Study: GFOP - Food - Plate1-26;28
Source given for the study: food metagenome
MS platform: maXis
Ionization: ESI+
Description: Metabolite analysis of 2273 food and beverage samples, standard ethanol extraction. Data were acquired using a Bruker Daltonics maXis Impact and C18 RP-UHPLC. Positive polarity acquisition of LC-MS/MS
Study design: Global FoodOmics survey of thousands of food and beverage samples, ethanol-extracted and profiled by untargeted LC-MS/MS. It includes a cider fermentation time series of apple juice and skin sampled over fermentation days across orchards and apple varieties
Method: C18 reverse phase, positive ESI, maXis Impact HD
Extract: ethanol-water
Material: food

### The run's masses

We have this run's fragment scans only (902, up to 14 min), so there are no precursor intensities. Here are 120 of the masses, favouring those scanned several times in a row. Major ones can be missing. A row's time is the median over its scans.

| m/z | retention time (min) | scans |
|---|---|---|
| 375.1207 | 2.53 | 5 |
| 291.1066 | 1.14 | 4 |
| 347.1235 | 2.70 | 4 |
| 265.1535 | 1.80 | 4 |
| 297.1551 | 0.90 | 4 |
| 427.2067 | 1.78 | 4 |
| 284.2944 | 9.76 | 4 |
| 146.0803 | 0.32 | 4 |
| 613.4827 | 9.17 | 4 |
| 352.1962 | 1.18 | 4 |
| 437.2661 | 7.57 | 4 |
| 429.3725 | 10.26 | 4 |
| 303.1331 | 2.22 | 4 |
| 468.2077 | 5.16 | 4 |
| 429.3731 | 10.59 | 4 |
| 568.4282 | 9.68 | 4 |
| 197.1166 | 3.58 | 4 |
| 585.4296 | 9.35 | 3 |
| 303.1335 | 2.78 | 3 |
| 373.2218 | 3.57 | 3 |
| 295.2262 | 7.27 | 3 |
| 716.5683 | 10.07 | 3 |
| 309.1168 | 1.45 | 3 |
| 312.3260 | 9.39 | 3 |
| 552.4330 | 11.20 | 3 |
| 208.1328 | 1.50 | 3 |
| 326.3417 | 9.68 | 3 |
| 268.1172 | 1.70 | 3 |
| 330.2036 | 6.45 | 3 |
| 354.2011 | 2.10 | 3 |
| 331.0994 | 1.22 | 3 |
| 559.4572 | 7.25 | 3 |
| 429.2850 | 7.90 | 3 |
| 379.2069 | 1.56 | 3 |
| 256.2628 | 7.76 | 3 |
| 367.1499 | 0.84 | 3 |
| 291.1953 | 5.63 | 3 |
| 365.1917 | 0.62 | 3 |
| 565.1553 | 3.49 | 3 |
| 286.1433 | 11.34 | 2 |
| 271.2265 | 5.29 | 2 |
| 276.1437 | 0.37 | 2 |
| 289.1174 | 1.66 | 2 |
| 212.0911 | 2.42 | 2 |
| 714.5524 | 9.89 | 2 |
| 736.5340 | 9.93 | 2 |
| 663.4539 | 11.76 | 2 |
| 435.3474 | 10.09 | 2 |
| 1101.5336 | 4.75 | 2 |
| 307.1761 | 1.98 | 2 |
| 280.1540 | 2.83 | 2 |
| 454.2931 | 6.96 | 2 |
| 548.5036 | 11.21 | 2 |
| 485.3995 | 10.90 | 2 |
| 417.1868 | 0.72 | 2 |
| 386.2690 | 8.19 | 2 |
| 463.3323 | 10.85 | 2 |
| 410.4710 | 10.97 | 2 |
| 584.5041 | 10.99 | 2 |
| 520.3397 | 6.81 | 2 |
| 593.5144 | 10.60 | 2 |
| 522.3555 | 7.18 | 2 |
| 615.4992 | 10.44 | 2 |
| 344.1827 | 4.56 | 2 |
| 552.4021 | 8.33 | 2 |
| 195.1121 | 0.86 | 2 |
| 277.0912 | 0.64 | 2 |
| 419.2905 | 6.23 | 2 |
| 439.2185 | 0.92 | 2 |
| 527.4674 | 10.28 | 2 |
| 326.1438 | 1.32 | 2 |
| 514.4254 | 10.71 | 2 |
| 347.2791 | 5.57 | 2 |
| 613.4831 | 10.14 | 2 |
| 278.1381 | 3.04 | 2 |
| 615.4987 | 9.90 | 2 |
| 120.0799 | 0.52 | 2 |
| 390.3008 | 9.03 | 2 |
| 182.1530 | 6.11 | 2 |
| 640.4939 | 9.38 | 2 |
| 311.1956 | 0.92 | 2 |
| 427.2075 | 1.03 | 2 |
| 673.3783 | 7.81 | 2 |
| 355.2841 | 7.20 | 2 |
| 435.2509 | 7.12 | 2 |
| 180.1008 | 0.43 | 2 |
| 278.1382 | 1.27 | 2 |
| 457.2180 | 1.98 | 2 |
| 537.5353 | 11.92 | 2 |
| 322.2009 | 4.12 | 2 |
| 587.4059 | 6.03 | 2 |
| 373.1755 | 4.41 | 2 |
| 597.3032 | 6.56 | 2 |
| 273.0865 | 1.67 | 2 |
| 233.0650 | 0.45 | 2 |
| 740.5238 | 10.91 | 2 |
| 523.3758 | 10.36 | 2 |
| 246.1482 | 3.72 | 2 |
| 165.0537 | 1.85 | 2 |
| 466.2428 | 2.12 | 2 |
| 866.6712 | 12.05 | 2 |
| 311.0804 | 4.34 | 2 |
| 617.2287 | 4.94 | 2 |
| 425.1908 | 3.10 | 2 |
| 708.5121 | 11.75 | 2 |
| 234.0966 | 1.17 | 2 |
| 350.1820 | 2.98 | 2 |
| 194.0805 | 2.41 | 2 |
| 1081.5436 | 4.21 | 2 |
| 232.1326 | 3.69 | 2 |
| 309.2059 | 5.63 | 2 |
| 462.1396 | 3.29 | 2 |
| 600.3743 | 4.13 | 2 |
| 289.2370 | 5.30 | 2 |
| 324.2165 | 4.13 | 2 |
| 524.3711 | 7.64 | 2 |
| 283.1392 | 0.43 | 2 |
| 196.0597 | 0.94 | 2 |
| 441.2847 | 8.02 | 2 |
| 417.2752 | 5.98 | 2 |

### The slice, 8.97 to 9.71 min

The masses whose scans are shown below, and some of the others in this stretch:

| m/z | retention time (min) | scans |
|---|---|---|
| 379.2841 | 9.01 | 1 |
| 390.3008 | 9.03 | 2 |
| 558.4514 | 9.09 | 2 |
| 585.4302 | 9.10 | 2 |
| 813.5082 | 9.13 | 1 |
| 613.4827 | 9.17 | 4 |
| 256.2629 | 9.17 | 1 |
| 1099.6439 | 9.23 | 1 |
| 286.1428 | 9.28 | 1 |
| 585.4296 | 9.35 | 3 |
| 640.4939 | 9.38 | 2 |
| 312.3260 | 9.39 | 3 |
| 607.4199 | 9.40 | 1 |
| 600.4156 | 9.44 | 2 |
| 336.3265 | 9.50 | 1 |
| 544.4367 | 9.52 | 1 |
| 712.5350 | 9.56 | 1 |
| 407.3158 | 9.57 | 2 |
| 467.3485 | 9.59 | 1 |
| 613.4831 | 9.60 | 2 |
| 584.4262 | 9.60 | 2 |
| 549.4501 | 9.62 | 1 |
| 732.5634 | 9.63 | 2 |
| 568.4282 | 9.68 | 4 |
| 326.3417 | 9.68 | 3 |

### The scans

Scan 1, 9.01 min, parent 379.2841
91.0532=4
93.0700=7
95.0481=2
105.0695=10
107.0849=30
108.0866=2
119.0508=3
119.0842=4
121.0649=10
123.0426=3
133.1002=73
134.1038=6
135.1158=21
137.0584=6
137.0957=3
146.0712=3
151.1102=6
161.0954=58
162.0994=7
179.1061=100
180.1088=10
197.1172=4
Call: Best ion formula, uncertain: C23H39O4+. Confidence 0.82.
Peaks: 91.0532 C7H7+; 93.0700 C7H9+; 105.0695 C8H9+; 107.0849 C8H11+; 119.0842 C9H11+; 121.0649 C8H9O+; 133.1002 C10H13+; 135.1158 C10H15+; 137.0584 C8H9O2+; 151.1102 C10H15O+; 161.0954 C11H13O+; 179.1061 C11H15O2+

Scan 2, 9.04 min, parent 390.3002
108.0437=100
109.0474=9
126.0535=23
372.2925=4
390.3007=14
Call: Ion C24H40NO3+, likely [M+H]+ of C24H39NO3; structure open. Confidence 0.99.
Peaks: 108.0437 C6H6NO+; 126.0535 C6H8NO2+; 390.3007 precursor

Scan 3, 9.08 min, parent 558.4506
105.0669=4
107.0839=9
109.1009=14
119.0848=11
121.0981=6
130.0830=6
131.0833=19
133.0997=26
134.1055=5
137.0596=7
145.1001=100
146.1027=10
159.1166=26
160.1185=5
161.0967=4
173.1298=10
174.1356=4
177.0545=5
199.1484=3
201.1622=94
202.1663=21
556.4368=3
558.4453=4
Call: Ion C35H60NO4+, likely [M+NH4]+ of C35H56O4; structure open. Confidence 0.84.
Candidates for C35H56O4 [M+NH4]+, with the chance of each: 15% Chermebilaene A, C=C(C)C1C(OC(C)=O)CC(C)C12CC=C(C)C(OC(=O)CCCCCCCC=CCC=CCCCCC)C2; 85% none of these
Peaks: 109.1009 C8H13+; 119.0848 C9H11+; 133.0997 C10H13+; 137.0596 C8H9O2+; 145.1001 C11H13+; 159.1166 C12H15+; 177.0545 C10H9O3+; 201.1622 C15H21+; 558.4453 precursor

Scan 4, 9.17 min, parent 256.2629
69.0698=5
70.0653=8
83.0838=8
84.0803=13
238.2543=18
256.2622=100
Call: Ion C16H34NO+, likely [M+H]+ of C16H33NO; structure open.

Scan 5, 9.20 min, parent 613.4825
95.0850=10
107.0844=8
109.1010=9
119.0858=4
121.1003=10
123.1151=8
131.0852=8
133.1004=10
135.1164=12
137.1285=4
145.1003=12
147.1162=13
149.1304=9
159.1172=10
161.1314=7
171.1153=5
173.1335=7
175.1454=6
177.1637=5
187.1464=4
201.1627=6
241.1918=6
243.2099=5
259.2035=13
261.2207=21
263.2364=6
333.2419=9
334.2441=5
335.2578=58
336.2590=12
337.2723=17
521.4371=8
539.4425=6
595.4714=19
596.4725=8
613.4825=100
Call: Ion formula C39H65O5+; adduct and structure open. Confidence 1.00.
Peaks: 95.0850 C7H11+; 107.0844 C8H11+; 109.1010 C8H13+; 119.0858 C9H11+; 121.1003 C9H13+; 131.0852 C10H11+; 133.1004 C10H13+; 135.1164 C10H15+; 145.1003 C11H13+; 147.1162 C11H15+; 161.1314 C12H17+; 171.1153 C13H15+; 177.1637 C13H21+; 187.1464 C14H19+; 201.1627 C15H21+; 243.2099 C18H27+; 259.2035 C18H27O+; 261.2207 C18H29O+; 263.2364 C18H31O+; 333.2419 C21H33O3+; 337.2723 C21H37O3+; 539.4425 C36H59O3+ (C3H6O2 lost); 595.4714 C39H63O4+ (H2O lost); 613.4825 precursor

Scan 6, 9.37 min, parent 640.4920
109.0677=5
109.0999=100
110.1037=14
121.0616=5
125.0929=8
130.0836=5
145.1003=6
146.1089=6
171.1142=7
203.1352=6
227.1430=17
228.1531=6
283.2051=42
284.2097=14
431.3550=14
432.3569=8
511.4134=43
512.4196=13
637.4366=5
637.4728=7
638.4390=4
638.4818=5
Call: Best ion formula, uncertain: C40H66NO5+. Confidence 0.73.
Peaks: 109.0999 C8H13+; 145.1003 C11H13+; 283.2051 C20H27O+; 511.4134 C34H55O3+ (C6H11NO2 lost)

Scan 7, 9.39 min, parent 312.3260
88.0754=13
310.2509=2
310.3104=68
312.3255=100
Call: Ion C20H42NO+, likely [M+H]+ of C20H41NO; structure open.

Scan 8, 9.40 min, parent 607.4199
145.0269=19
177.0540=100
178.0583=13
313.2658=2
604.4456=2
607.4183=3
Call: Ion formula C35H59O8+; adduct and structure open. Confidence 0.99. Class: Cinnamic acids and derivatives.
Peaks: 145.0269 C9H5O2+; 177.0540 C10H9O3+; 607.4183 precursor

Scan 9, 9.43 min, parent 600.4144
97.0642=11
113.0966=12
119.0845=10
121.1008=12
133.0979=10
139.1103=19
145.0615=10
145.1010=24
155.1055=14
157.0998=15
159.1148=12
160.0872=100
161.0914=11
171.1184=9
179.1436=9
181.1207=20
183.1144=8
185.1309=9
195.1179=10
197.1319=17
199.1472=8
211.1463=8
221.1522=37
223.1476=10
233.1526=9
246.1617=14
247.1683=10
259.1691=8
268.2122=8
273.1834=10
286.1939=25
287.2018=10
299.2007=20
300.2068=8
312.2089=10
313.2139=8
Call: By mass alone: 157.0998 C12H13+, 155.1055 C9H15O2+, 145.1010 C11H13+, 121.1008 C9H13+, 119.0845 C9H11+, 97.0642 C6H9O+. No formula scored well. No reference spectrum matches.

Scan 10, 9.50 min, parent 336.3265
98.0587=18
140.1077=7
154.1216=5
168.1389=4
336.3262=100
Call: Ion C22H42NO+, likely [M+H]+ of C22H41NO; structure open. Confidence 0.86. Class: Pyrrolidines. This scan alone may not settle the call.
Peaks: 98.0587 C5H8NO+; 154.1216 C9H16NO+ (C13H26 lost); 336.3262 precursor

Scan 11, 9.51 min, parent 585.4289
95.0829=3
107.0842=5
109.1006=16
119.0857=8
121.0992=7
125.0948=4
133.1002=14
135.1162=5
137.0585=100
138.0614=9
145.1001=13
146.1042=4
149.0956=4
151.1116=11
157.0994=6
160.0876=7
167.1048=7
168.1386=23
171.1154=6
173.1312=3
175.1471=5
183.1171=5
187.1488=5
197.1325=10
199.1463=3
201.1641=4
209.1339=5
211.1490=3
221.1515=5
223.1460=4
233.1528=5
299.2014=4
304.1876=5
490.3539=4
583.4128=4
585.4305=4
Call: Best ion formula, uncertain: C40H57O3+. Confidence 0.79.
Candidates for C40H56O3 [M+H]+, with the chance of each: 9% Antheraxanthin, CC(C=CC=C(C)C=CC1=C(C)CC(O)CC1(C)C)=CC=CC=C(C)C=CC=C(C)C=CC12OC1(C)CC(O)CC2(C)C; 8% Lutein 5,6-epoxide, CC(C=CC=C(C)C=CC1C(C)=CC(O)CC1(C)C)=CC=CC=C(C)C=CC=C(C)C=CC12OC1(C)CC(O)CC2(C)C; 6% loroxanthin, CC(C=CC=C(C)C=CC1C(C)=CC(O)CC1(C)C)=CC=CC=C(C)C=CC=C(C=CC1=C(C)CC(O)CC1(C)C)CO; 77% none of these
Peaks: 107.0842 C8H11+; 109.1006 C8H13+; 119.0857 C9H11+; 133.1002 C10H13+; 135.1162 C10H15+; 137.0585 C8H9O2+; 145.1001 C11H13+; 151.1116 C10H15O+; 157.0994 C12H13+; 171.1154 C13H15+; 175.1471 C13H19+; 221.1515 C14H21O2+; 223.1460 C17H19+; 233.1528 C15H21O2+; 585.4305 precursor

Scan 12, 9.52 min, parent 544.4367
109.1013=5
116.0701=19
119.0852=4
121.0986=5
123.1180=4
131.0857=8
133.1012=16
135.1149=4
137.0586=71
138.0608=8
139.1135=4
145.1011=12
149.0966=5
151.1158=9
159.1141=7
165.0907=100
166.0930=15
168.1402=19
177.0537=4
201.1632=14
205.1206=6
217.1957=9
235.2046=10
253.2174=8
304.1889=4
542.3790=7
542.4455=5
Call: Best ion formula, uncertain: C34H58NO4+. Confidence 0.84.
Peaks: 109.1013 C8H13+; 116.0701 C5H10NO2+; 131.0857 C10H11+; 133.1012 C10H13+; 137.0586 C8H9O2+; 145.1011 C11H13+; 165.0907 C10H13O2+; 177.0537 C10H9O3+; 201.1632 C15H21+; 205.1206 C13H17O2+; 235.2046 C16H27O+

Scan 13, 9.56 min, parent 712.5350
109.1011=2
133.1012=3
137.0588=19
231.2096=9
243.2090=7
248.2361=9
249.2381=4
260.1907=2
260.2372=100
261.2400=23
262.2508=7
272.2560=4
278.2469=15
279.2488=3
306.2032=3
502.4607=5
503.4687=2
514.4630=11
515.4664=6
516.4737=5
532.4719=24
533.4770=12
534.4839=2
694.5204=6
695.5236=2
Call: Ion formula C40H74NO9+; adduct and structure open.

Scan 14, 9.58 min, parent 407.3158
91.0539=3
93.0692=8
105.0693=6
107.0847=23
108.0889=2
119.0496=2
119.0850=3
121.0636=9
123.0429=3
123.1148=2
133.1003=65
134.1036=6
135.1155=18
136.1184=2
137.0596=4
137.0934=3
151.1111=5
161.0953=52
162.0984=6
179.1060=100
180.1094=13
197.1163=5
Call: Ion C25H43O4+, likely [M+H]+ of C25H42O4; structure open. Confidence 0.92.
Candidates for C25H42O4 [M+H]+, with the chance of each: 21% CCCCCCCCCCCCCC(=O)OC1CC(C)(C)C2=CC(=O)OC2(C)C1 (in silico); 79% none of these
Peaks: 93.0692 C7H9+; 105.0693 C8H9+; 107.0847 C8H11+; 121.0636 C8H9O+; 133.1003 C10H13+; 135.1155 C10H15+; 151.1111 C10H15O+; 161.0953 C11H13O+; 179.1060 C11H15O2+; 197.1163 C11H17O3+

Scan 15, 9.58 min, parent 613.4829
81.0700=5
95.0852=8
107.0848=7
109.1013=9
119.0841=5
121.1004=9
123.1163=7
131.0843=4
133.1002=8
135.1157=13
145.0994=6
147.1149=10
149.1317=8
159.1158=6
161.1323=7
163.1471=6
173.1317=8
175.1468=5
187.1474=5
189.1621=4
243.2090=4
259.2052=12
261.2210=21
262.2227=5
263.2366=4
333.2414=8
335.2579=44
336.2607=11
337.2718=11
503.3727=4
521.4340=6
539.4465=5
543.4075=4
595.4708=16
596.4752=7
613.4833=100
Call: Precursor loses H2O to 595.4708. By mass alone: 173.1317 C13H17+, 163.1471 C12H19+, 161.1323 C12H17+, 159.1158 C12H15+, 149.1317 C11H17+, 135.1157 C10H15+, 133.1002 C10H13+, 131.0843 C10H11+, 123.1163 C9H15+, 121.1004 C9H13+, 109.1013 C8H13+, 107.0848 C8H11+, 95.0852 C7H11+, 81.0700 C6H9+. No formula scored well. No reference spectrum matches.

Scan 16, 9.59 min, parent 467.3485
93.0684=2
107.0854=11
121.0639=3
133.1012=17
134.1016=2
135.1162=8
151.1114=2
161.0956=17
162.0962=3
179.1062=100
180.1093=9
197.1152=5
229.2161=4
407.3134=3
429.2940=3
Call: By mass alone: 135.1162 C10H15+, 107.0854 C8H11+. Candidate ion formulas, none certain: C26H47N2O5+ 0.22. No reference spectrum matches. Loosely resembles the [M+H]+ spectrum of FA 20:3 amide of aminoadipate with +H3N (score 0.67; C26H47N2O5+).

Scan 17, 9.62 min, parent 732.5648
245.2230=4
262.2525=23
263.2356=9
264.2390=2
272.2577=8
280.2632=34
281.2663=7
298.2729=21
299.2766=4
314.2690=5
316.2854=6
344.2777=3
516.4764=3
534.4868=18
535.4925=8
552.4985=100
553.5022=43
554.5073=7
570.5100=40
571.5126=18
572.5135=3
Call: Ion formula C40H78NO10+; adduct and structure open. Confidence 0.99.
Peaks: 262.2525 C18H32N+; 263.2356 C18H31O+; 272.2577 C16H34NO2+; 280.2632 C18H34NO+; 298.2729 C18H36NO2+; 534.4868 C34H64NO3+ (C6H14O7 lost)

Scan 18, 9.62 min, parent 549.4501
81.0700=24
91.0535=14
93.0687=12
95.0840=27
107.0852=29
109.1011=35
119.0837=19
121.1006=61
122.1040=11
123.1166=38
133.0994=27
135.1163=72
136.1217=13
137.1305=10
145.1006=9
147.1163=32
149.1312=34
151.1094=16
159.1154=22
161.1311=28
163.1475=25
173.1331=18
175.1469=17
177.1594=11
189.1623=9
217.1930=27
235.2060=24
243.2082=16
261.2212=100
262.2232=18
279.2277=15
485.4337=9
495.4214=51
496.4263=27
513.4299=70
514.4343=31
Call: Best ion formula, uncertain: C34H61O5+. Confidence 0.69.
Peaks: 81.0700 C6H9+; 91.0535 C7H7+; 93.0687 C7H9+; 95.0840 C7H11+; 107.0852 C8H11+; 109.1011 C8H13+; 121.1006 C9H13+; 123.1166 C9H15+; 135.1163 C10H15+; 145.1006 C11H13+; 147.1163 C11H15+; 149.1312 C11H17+; 159.1154 C12H15+; 161.1311 C12H17+; 163.1475 C12H19+; 175.1469 C13H19+; 189.1623 C14H21+; 217.1930 C16H25+; 485.4337 C33H57O2+ (CH2O2 + H2O lost); 496.4263 C34H56O2+•

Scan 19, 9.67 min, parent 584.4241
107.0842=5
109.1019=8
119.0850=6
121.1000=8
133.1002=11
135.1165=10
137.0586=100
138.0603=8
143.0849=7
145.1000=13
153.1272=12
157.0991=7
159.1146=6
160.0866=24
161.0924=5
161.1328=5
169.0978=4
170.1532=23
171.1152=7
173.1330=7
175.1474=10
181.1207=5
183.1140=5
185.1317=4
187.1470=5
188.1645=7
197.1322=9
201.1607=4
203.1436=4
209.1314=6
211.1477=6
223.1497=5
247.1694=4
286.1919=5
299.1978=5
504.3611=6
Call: By mass alone: 171.1152 C13H15+, 170.1532 C10H20NO+, 153.1272 C10H17O+, 145.1000 C11H13+, 143.0849 C11H11+, 135.1165 C10H15+, 133.1002 C10H13+, 121.1000 C9H13+, 119.0850 C9H11+. No formula scored well. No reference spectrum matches.

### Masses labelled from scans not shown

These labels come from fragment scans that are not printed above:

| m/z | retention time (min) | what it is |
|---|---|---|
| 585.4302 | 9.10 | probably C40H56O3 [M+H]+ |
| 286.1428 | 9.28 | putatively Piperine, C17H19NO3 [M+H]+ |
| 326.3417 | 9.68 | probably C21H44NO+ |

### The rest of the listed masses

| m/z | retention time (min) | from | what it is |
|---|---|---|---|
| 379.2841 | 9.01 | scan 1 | tentatively C23H39O4+ |
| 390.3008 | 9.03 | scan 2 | probably C24H39NO3 [M+H]+ |
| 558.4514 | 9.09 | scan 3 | probably C35H56O4 [M+NH4]+ |
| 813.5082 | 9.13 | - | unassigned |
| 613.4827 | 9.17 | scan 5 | C39H65O5+ |
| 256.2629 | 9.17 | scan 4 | probably C16H33NO [M+H]+ |
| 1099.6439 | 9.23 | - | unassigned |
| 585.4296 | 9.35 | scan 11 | tentatively C40H57O3+ |
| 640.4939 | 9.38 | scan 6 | tentatively C40H66NO5+ |
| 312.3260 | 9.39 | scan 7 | probably C20H41NO [M+H]+ |
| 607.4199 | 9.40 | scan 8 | C35H59O8+ |
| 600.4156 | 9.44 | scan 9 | unassigned |
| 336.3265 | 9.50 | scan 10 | probably C22H41NO [M+H]+ |
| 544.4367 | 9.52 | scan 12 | tentatively C34H58NO4+ |
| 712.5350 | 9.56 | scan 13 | probably C40H74NO9+ |
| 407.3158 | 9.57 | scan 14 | probably C25H42O4 [M+H]+ |
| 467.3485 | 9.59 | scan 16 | unassigned |
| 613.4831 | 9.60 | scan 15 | unassigned |
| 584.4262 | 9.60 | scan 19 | unassigned |
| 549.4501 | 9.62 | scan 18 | tentatively C34H61O5+ |
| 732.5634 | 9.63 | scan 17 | C40H78NO10+ |
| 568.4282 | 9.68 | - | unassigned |